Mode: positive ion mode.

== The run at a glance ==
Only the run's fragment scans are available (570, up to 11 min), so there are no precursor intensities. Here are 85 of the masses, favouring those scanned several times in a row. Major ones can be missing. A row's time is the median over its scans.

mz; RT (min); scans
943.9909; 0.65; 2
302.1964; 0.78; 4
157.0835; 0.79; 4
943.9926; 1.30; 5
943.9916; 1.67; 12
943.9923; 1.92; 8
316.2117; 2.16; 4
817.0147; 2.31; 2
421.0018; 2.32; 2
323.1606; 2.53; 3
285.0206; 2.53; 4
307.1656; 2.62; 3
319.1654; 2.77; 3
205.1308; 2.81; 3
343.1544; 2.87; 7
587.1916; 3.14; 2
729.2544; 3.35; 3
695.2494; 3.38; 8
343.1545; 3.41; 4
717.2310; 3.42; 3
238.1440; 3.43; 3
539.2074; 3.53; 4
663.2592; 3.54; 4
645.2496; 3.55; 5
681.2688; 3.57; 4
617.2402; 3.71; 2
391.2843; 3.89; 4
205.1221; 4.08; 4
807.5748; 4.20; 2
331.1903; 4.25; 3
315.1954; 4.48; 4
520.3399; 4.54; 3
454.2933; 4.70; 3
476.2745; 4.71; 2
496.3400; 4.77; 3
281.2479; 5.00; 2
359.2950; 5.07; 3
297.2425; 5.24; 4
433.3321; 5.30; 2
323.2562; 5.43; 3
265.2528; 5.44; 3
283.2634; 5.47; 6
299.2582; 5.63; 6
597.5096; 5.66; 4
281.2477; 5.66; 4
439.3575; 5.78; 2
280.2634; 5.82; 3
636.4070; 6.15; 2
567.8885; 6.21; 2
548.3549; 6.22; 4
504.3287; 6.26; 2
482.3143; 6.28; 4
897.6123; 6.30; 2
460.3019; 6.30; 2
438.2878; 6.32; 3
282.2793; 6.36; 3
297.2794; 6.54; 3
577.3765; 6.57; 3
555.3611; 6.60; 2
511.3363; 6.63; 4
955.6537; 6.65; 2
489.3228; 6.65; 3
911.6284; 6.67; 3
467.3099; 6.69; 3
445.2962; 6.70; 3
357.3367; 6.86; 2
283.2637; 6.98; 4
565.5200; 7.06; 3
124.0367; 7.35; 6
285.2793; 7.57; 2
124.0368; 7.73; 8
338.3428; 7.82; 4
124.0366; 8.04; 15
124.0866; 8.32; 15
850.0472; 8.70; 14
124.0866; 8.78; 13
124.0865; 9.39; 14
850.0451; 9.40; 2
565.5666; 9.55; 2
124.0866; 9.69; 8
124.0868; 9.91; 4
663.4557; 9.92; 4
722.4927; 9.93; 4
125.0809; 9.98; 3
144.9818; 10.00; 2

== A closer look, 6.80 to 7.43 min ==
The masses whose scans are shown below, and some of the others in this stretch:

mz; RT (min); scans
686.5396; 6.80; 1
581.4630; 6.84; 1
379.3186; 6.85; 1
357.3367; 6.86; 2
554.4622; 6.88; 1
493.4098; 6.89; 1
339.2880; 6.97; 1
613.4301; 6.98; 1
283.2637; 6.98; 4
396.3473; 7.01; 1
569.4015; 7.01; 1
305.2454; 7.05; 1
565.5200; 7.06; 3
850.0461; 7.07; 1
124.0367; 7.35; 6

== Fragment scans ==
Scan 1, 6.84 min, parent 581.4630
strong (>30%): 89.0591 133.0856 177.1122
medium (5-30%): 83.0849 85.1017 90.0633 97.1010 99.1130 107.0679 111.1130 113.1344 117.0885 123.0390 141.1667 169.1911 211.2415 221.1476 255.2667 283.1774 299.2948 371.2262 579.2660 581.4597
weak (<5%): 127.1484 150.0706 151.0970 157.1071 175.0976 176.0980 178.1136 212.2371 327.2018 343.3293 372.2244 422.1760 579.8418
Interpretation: Ion C31H65O9+, likely [M+H]+ of C31H64O9; structure open. Class: Organooxygen compounds.
Peak assignments:
581.4597 = C31H65O9+ precursor
371.2262 = C16H35O9+
327.2018 = C14H31O8+
299.2948 = C19H39O2+
255.2667 = C17H35O+
211.2415 = C15H31+
127.1484 = C9H19+
97.1010 = C7H13+
85.1017 = C6H13+
83.0849 = C6H11+
Chance of each structure for C31H64O9 [M+H]+:
CCCCCCCCCCCCCCCOCCOCCOCCOCCOCCOCCOCCOCCO (38%)
something else (62%)

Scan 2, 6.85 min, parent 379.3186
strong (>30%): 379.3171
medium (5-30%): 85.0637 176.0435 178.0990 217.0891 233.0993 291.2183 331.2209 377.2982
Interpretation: The ion is C22H44NaO3+. This ion alone may not settle the call.

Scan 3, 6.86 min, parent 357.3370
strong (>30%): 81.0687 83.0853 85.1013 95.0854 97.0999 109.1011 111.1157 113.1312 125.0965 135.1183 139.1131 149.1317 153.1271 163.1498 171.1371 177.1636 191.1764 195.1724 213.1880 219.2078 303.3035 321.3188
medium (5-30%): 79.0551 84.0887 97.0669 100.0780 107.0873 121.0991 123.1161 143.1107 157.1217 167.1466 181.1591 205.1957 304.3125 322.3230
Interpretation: Ion C22H45O3+, likely [M+H]+ of C22H44O3; structure open. Class: Fatty Acyls.
Peak assignments:
303.3035 = C22H39+ (loss of 3 H2O)
181.1591 = C12H21O+
177.1636 = C13H21+
171.1371 = C10H19O2+
157.1217 = C9H17O2+
153.1271 = C10H17O+
149.1317 = C11H17+
125.0965 = C8H13O+
123.1161 = C9H15+
113.1312 = C8H17+
111.1157 = C8H15+
109.1011 = C8H13+
95.0854 = C7H11+
85.1013 = C6H13+
83.0853 = C6H11+
81.0687 = C6H9+
79.0551 = C6H7+
Chance of each structure for C22H44O3 [M+H]+:
22-hydroxydocosanoate, O=C(O)CCCCCCCCCCCCCCCCCCCCCO (31%)
9-hydroxydocosanoic acid, CCCCCCCCCCCCCC(O)CCCCCCCC(=O)O (3%)
something else (66%)

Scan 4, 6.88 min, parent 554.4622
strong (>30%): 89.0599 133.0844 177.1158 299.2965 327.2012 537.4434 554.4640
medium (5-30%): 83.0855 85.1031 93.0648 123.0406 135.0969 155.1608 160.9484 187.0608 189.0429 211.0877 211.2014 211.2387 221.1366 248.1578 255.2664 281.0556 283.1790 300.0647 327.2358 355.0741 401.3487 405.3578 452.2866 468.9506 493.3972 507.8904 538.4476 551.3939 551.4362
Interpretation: The ion is C29H64NO8+. This scan alone may not settle the call.

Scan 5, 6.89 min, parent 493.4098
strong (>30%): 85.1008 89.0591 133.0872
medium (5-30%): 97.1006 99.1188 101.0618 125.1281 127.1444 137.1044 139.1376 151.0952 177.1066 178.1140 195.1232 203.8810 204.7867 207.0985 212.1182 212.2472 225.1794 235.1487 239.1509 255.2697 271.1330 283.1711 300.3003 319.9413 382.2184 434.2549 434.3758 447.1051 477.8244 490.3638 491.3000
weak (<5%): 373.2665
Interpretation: Best ion formula, uncertain: C27H57O7+.

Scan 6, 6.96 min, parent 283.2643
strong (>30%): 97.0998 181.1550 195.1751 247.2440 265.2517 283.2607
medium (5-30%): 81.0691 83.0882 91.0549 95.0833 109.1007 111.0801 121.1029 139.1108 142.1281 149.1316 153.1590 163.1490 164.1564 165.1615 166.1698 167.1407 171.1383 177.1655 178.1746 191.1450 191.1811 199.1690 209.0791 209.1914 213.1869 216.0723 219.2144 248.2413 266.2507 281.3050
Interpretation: The ion is C18H35O2+.

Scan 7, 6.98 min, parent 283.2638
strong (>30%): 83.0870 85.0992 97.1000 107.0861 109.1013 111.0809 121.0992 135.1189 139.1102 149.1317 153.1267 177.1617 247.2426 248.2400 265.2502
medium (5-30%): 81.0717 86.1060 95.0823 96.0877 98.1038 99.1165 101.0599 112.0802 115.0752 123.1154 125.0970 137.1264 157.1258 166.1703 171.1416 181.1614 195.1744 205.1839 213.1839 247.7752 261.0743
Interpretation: The ion is C18H35O2+.

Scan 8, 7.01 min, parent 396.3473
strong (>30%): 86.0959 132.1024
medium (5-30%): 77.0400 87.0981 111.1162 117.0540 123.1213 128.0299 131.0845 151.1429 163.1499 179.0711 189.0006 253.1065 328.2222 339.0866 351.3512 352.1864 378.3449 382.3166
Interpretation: Probably FA 18:1 amide of leucine, C24H45NO3, as [M+H]+.
Peak assignments:
132.1024 = C6H14NO2+
131.0845 = C10H11+
117.0540 = C5H9O3+
111.1162 = C8H15+
86.0959 = C5H12N+

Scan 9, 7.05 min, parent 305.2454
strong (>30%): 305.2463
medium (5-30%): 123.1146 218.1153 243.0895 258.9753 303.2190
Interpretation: Best ion formula, uncertain: C18H34NaO2+.

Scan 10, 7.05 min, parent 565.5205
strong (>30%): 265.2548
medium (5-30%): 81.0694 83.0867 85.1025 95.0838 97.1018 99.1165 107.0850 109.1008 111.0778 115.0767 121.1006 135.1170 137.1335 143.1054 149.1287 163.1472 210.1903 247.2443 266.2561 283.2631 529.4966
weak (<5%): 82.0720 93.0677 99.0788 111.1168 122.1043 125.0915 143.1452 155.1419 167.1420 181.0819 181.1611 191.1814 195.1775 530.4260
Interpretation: The ion is C36H69O4+. This scan alone may not settle the call.

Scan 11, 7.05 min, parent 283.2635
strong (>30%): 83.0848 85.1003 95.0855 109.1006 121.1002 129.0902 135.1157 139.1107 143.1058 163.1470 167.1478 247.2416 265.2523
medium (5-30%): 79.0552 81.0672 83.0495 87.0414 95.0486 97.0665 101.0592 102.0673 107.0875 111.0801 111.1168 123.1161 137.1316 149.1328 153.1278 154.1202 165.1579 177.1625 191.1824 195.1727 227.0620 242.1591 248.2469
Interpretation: The ion is C18H35O2+.
Peak assignments:
265.2523 = C18H33O+ (loss of H2O)
247.2416 = C18H31+ (loss of 2 H2O)
153.1278 = C10H17O+
149.1328 = C11H17+
143.1058 = C8H15O2+
139.1107 = C9H15O+
137.1316 = C10H17+
135.1157 = C10H15+
129.0902 = C7H13O2+
123.1161 = C9H15+
121.1002 = C9H13+
111.1168 = C8H15+
111.0801 = C7H11O+
109.1006 = C8H13+
101.0592 = C5H9O2+
95.0855 = C7H11+
95.0486 = C6H7O+
85.1003 = C6H13+
83.0848 = C6H11+
83.0495 = C5H7O+
79.0552 = C6H7+

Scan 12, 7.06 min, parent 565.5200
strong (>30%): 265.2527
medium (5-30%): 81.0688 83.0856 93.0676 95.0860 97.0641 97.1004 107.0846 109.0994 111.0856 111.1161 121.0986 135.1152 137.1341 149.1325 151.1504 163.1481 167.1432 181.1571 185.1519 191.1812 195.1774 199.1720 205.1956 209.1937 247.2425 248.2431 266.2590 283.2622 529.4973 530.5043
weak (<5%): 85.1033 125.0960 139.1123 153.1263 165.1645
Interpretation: The ion is C36H69O4+. Class: Fatty Acyls.
Peak assignments:
529.4973 = C36H65O2+ (loss of 2 H2O)
283.2622 = C18H35O2+
265.2527 = C18H33O+
247.2425 = C18H31+
205.1956 = C15H25+
167.1432 = C11H19O+
165.1645 = C12H21+
163.1481 = C12H19+
153.1263 = C10H17O+
149.1325 = C11H17+
139.1123 = C9H15O+
125.0960 = C8H13O+
111.1161 = C8H15+
107.0846 = C8H11+
97.1004 = C7H13+
97.0641 = C6H9O+
95.0860 = C7H11+
83.0856 = C6H11+
81.0688 = C6H9+

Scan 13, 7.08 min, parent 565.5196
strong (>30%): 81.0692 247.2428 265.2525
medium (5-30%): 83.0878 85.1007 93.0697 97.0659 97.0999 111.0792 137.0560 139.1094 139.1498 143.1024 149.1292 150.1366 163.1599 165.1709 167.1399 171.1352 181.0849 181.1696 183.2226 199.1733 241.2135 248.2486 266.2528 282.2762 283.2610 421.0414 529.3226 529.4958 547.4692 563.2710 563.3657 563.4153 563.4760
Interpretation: The ion is C36H69O4+. Class: Fatty Acyls.
Peak assignments:
529.4958 = C36H65O2+ (loss of 2 H2O)
283.2610 = C18H35O2+
265.2525 = C18H33O+
247.2428 = C18H31+
181.0849 = C10H13O3+
111.0792 = C7H11O+
93.0697 = C7H9+
85.1007 = C6H13+
81.0692 = C6H9+

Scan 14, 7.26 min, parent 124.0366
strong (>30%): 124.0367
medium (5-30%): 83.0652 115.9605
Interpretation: Best ion formula, uncertain: C4H7NNaO2+. This scan alone may not settle the call.

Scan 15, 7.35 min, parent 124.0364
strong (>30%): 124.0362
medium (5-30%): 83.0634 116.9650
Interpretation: Best ion formula, uncertain: C4H7NNaO2+. This scan alone may not settle the call.

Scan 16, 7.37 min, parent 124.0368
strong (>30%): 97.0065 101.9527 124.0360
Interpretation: Best ion formula, uncertain: C4H7NNaO2+. This scan alone may not settle the call.

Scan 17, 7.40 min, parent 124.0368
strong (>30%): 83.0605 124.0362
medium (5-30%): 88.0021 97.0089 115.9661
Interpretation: Best ion formula, uncertain: C4H7NNaO2+. This scan alone may not settle the call.

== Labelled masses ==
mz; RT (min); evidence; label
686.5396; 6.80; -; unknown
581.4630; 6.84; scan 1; probably C31H64O9 [M+H]+
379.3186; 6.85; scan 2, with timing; probably [M+Na]+ of the molecule that gives 357.3367 (C22H44O3)
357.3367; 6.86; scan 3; probably C22H44O3 [M+H]+
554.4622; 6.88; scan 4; probably C29H64NO8+
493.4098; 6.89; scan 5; tentatively C27H57O7+
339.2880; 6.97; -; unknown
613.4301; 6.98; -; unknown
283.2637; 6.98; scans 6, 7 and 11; probably C18H35O2+
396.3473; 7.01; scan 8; likely FA 18:1 amide of leucine, C24H45NO3 [M+H]+
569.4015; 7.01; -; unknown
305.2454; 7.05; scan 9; tentatively C18H34NaO2+
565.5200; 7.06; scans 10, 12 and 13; probably C36H69O4+
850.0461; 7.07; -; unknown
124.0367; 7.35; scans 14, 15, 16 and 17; tentatively C4H7NNaO2+

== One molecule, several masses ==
- At 6.86 min, 2 masses probably come from one molecule, C22H44O3: 357.3367 [M+H]+ and 379.3186 [M+Na]+.